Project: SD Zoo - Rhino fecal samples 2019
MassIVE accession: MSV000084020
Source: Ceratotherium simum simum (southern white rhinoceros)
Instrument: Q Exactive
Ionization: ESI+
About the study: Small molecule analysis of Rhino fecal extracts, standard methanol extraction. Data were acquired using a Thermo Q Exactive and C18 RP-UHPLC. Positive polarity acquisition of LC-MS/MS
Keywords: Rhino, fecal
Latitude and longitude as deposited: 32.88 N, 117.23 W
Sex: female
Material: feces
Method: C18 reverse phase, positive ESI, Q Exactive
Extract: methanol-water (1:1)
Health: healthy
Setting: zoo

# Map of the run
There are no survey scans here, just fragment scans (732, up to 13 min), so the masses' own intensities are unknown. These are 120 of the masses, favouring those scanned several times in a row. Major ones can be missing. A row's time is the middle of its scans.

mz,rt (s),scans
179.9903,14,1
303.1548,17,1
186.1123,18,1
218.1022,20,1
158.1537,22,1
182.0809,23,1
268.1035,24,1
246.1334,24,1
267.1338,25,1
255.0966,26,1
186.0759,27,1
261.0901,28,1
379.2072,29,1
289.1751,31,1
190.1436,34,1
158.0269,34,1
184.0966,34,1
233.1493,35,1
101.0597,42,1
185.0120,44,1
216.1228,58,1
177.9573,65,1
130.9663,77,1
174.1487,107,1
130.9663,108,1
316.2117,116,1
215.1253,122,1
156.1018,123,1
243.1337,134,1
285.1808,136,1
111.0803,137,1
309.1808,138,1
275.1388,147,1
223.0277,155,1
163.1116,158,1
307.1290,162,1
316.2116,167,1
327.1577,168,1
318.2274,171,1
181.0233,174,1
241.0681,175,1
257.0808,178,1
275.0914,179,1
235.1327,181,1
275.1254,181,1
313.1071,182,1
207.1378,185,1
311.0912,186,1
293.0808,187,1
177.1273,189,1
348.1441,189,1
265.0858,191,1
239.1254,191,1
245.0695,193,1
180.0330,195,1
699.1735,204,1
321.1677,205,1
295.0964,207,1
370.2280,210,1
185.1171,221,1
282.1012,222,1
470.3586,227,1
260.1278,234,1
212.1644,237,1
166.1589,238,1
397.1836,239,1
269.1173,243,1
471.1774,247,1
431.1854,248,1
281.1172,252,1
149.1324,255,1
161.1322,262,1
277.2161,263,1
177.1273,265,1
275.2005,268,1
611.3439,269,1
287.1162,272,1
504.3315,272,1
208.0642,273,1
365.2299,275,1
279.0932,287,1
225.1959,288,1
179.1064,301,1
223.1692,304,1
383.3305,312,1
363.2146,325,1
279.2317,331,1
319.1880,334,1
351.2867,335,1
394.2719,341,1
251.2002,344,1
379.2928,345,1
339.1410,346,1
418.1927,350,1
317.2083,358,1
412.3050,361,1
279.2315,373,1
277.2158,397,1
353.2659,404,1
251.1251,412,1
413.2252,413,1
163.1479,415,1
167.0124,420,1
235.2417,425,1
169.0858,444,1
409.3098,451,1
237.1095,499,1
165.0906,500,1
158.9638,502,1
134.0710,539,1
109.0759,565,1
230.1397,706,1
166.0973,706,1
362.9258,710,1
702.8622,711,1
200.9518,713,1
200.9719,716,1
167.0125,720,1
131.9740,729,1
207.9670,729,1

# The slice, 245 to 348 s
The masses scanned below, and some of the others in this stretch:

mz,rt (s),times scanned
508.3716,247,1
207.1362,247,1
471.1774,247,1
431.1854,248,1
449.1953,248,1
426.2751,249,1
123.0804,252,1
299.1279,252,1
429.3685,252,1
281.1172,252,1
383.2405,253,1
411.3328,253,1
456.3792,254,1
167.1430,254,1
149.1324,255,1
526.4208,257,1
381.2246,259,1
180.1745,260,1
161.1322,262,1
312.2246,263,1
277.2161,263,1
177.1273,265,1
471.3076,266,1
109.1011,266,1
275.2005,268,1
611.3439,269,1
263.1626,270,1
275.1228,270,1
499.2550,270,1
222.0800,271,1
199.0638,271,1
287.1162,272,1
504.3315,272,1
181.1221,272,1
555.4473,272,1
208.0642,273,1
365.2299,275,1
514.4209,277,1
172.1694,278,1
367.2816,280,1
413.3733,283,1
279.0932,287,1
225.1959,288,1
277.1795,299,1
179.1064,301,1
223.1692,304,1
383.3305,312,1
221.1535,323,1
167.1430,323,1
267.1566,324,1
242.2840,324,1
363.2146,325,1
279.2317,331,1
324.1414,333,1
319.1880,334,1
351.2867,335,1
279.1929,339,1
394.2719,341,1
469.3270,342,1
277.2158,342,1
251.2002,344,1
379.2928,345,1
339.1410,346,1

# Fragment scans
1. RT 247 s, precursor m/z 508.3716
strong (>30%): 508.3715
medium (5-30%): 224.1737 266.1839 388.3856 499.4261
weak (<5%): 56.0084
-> Tentative composition C26H51N3NaO5+. Estimated probability 0.70.
Structure candidates for C26H51N3O5 [M+Na]+, most likely first: CCC(C)C(C(CC(=O)OC(C)(C)C)OC)N(C)C(=O)C(NC(=O)C(C(C)C)N(C)C)C(C)C: 29%; none of these: 71%
Fragment ions: 224.1737 = C10H23N3NaO+; 266.1839 = C12H25N3NaO2+; 508.3715 = C26H51N3NaO5+ (precursor)

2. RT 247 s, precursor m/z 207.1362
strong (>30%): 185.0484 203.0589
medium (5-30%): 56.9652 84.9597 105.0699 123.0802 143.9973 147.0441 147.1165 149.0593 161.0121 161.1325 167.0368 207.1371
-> Small ions: 161.1325 C12H17+, 147.1165 C11H15+, 123.0802 C8H11O+, 105.0699 C8H9+.

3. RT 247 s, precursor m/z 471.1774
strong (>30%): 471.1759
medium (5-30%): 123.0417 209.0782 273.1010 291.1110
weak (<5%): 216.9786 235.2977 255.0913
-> Composition C27H28NaO6+; not identified further. This ion alone may not settle the call.

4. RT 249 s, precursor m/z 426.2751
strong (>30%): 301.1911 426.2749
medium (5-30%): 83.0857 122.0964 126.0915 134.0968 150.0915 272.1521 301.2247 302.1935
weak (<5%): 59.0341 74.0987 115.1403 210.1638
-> Tentative composition C25H36N3O3+. Estimated probability 0.69.
Fragment ions: 83.0857 = C6H11+; 122.0964 = C8H12N+; 126.0915 = C7H12NO+; 134.0968 = C9H12N+; 150.0915 = C9H12NO+; 301.1911 = C18H25N2O2+; 426.2749 = C25H36N3O3+ (precursor)

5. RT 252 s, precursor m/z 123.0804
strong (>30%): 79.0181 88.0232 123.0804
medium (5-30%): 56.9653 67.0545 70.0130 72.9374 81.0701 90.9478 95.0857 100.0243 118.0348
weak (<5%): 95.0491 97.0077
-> Likely formula C8H10O ([M+H]+, ion C8H11O+).

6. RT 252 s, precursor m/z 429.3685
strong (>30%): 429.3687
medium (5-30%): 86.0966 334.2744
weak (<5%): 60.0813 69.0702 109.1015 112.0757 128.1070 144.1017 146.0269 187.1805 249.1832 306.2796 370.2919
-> Candidate ion formulas, none certain: C24H49N2O4+ 0.50. The first would be C24H48N2O4 as [M+H]+. If C24H49N2O4+: peaks explained: 334.2744 C21H36NO2+, 187.1805 C10H23N2O+, 144.1017 C7H14NO2+, 128.1070 C7H14NO+, 112.0757 C6H10NO+, 109.1015 C8H13+, 86.0966 C5H12N+, 69.0702 C5H9+, 60.0813 C3H10N+.

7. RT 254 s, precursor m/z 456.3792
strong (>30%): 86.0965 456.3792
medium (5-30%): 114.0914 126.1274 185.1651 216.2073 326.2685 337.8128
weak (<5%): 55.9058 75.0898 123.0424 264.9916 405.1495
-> Likely formula C25H49N3O4 ([M+H]+, ion C25H50N3O4+). A better scan would help confirm this. Estimated probability 0.71.
Fragment ions: 86.0965 = C5H12N+; 114.0914 = C6H12NO+; 123.0424 = C5H5N3O+•; 126.1274 = C8H16N+; 185.1651 = C10H21N2O+; 216.2073 = C11H26N3O+; 326.2685 = C19H36NO3+; 456.3792 = C25H50N3O4+ (precursor)

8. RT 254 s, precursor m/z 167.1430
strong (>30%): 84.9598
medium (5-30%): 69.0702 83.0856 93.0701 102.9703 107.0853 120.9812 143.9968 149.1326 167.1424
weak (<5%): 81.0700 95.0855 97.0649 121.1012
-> Composition C11H19O+; not identified further. Some main peaks are unassigned, so the spectrum may be mixed.

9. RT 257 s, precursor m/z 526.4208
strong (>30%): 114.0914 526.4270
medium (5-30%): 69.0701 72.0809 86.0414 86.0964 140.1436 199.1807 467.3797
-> Candidate ion formulas, none certain: C29H56N3O5+ 0.70. The first would be C29H55N3O5 as [M+H]+. If C29H56N3O5+: fragment formulas: 199.1807 C11H23N2O+, 140.1436 C9H18N+, 114.0914 C6H12NO+, 86.0964 C5H12N+, 72.0809 C4H10N+, 69.0701 C5H9+.

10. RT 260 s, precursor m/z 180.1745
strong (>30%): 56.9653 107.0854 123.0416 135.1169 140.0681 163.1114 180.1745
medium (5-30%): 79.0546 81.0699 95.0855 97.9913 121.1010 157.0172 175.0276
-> Composition C12H22N+; not identified further. Possibly formed in the source.

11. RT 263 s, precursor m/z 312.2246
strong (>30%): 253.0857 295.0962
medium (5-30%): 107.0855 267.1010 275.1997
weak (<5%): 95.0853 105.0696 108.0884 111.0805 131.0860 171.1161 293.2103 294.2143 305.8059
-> Tentative composition C18H31O4+. The selected precursor is its M+1 isotope peak.

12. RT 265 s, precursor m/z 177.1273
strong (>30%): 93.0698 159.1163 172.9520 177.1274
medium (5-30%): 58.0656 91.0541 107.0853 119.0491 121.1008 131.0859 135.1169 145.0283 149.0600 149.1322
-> Likely formula C12H18O2 ([M+H-H2O]+, ion C12H17O+). A better scan would help confirm this. Estimated probability 0.78.
Fragment ions: 91.0541 = C7H7+ loss of C5H10O; 93.0698 = C7H9+ loss of C5H8O; 107.0853 = C8H11+ loss of C4H6O; 119.0491 = C8H7O+ loss of C4H10; 121.1008 = C9H13+ loss of C3H4O; 131.0859 = C10H11+ loss of C2H6O; 135.1169 = C10H15+ loss of C2H2O; 149.1322 = C11H17+ loss of CO; 159.1163 = C12H15+ loss of H2O; 177.1274 = C12H17O+ (precursor)

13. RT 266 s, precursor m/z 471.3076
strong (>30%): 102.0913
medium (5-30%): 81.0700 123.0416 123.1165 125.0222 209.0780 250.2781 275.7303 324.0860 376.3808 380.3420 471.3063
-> Tentative composition C24H43N2O7+. A better scan would help confirm this. Estimated probability 0.73.
Fragment ions: 81.0700 = C6H9+; 102.0913 = C5H12NO+; 123.1165 = C9H15+; 471.3063 = C24H43N2O7+ (precursor)

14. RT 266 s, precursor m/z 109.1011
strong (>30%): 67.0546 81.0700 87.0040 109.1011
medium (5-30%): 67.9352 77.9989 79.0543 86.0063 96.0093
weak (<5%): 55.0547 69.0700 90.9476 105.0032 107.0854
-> Composition C8H13+; not identified further.

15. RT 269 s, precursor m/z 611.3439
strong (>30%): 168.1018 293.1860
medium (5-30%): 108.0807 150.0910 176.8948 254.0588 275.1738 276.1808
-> Tentative composition C33H47N4O7+. A better scan would help confirm this. Estimated probability 0.78.
Fragment ions: 108.0807 = C7H10N+; 150.0910 = C9H12NO+; 168.1018 = C9H14NO2+; 276.1808 = C13H26NO5+; 293.1860 = C16H25N2O3+

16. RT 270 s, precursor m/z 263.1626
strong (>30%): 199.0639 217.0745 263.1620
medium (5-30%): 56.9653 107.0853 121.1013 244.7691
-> Small ions: 121.1013 C9H13+, 107.0853 C8H11+.

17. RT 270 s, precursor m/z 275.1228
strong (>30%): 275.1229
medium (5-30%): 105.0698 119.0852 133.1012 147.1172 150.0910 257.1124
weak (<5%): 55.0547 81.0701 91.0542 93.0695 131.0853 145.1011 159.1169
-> Mass differences fit H2O to 257.1124. Candidate ion formulas, none certain: C11H19N2O6+ 0.82. The first would be C11H18N2O6 as [M+H]+. If C11H19N2O6+: fragments: 257.1124 C11H17N2O5+, 150.0910 C9H12NO+, 133.1012 C10H13+, 131.0853 C10H11+, 119.0852 C9H11+, 105.0698 C8H9+, 93.0695 C7H9+, 91.0542 C7H7+, 81.0701 C6H9+, 55.0547 C4H7+.

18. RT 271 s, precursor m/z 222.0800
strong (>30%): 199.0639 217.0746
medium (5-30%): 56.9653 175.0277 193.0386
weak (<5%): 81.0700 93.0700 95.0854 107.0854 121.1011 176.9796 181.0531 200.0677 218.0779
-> Reads as calcium adduct ion (CaC10H16NO2+). Estimated probability 0.53.

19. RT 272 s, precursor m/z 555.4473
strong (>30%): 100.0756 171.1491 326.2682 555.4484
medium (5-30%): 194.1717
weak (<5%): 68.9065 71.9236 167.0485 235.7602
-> Small ions: 171.1491 C9H19N2O+, 100.0756 C5H10NO+. Candidate ion formulas, none certain: C30H59N4O5+ 0.11.

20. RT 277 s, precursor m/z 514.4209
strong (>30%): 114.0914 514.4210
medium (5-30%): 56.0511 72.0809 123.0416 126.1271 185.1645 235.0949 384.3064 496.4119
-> Mass differences fit H2O to 496.4119. Small ions: 114.0914 C6H12NO+, 72.0809 C4H10N+. Candidate ion formulas, none certain: C28H56N3O5+ 0.31.

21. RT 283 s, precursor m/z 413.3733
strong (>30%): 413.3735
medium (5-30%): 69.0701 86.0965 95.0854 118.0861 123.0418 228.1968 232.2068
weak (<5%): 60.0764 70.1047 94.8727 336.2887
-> Tentative composition C24H49N2O3+. Estimated probability 0.78.
Fragment ions: 69.0701 = C5H9+; 86.0965 = C5H12N+; 95.0854 = C7H11+; 118.0861 = C5H12NO2+; 336.2887 = C21H38NO2+; 413.3735 = C24H49N2O3+ (precursor)

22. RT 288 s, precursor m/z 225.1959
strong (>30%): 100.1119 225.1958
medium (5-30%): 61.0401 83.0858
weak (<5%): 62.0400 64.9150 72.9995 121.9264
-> Likely Dicyclohexylurea, O=C(NC1CCCCC1)NC1CCCCC1 (C13H24N2O, [M+H]+). Estimated probability 0.84. Class: Organic carbonic acids and derivatives.
Structure candidates for C13H24N2O [M+H]+, most likely first: Dicyclohexylurea, O=C(NC1CCCCC1)NC1CCCCC1: 84%; none of these: 16%
Fragment ions: 83.0858 = C6H11+ from *C1CCCCC1; 100.1119 = C6H14N+ from *NC1CCCCC1; 225.1958 = C13H25N2O+ (precursor)

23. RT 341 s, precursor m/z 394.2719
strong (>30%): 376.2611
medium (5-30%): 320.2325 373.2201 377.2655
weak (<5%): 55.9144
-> Mass differences fit H2O to 376.2611. Candidate ion formulas, none certain: C19H41NO5P+ 0.59. The first would be C19H40NO5P as [M+H]+.

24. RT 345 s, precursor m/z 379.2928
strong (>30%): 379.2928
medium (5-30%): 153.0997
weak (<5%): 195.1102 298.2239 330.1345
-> Likely formula C20H40N2O3 ([M+Na]+, ion C20H40N2NaO3+). Estimated probability 0.76.
Structure candidates for C20H40N2O3 [M+Na]+, most likely first: CCCCCCCCCCCC(O)CC(=O)NCCCCNC(C)=O (in silico): 17%; N6-myristoyl lysine, CCCCCCCCCCCCCC(=O)NCCCCC(N)C(=O)O: 6%; none of these: 77%
Fragment ions: 153.0997 = C6H14N2NaO+; 195.1102 = C8H16N2NaO2+; 379.2928 = C20H40N2NaO3+ (precursor)

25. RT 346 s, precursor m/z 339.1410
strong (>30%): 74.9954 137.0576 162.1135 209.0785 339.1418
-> Tentative composition C15H24NaO7+. Estimated probability 0.84.
Fragment ions: 137.0576 = C6H10NaO2+; 209.0785 = C9H14NaO4+; 339.1418 = C15H24NaO7+ (precursor)

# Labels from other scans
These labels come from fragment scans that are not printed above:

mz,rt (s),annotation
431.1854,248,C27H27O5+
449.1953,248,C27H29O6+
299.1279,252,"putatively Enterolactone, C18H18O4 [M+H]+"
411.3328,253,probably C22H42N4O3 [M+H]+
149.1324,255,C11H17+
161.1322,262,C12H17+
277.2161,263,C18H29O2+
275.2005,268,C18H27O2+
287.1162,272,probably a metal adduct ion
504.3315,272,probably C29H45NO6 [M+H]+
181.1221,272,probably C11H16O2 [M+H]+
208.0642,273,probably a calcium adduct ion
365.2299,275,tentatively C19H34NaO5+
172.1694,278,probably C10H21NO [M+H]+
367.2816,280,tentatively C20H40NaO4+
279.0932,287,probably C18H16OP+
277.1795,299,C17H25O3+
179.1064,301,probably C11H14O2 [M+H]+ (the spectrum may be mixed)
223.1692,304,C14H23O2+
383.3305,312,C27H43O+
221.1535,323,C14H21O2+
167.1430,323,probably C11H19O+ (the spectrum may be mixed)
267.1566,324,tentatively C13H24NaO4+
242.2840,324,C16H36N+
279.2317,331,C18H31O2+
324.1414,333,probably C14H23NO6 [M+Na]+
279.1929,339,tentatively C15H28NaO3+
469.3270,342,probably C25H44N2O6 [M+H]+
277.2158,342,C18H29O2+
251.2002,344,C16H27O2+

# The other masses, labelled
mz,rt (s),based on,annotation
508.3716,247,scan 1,tentatively C26H51N3NaO5+
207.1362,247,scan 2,not assigned
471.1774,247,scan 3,probably C27H28NaO6+
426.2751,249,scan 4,tentatively C25H36N3O3+
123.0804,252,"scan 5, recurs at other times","probably C8H10O [M+H]+ (perhaps background, or a peak's tail)"
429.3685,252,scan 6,not assigned
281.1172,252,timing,probably [M+H-H2O]+ of the molecule that gives 299.1279 (putatively Enterolactone)
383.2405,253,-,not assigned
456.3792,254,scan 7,probably C25H49N3O4 [M+H]+
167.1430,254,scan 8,probably C11H19O+ (the spectrum may be mixed)
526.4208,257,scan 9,not assigned
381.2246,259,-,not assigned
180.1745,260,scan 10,probably C12H22N+
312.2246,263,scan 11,perhaps an isotope peak of C18H31O4+
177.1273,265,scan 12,probably C12H18O2 [M+H-H2O]+
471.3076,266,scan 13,tentatively C24H43N2O7+
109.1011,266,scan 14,probably C8H13+
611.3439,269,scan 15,tentatively C33H47N4O7+
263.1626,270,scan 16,not assigned
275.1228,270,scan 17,not assigned
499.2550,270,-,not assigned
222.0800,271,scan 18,probably a calcium adduct ion
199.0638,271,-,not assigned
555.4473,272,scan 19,not assigned
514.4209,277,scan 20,not assigned
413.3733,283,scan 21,tentatively C24H49N2O3+
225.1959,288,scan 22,"likely Dicyclohexylurea, C13H24N2O [M+H]+, usually a lab contaminant"
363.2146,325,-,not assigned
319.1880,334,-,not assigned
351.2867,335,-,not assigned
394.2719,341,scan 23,not assigned
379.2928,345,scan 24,probably C20H40N2O3 [M+Na]+
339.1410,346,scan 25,tentatively C15H24NaO7+

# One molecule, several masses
- At 252 s, 2 masses probably come from one molecule, putatively Enterolactone (C18H18O4): 299.1279 [M+H]+ and 281.1172 [M+H-H2O]+.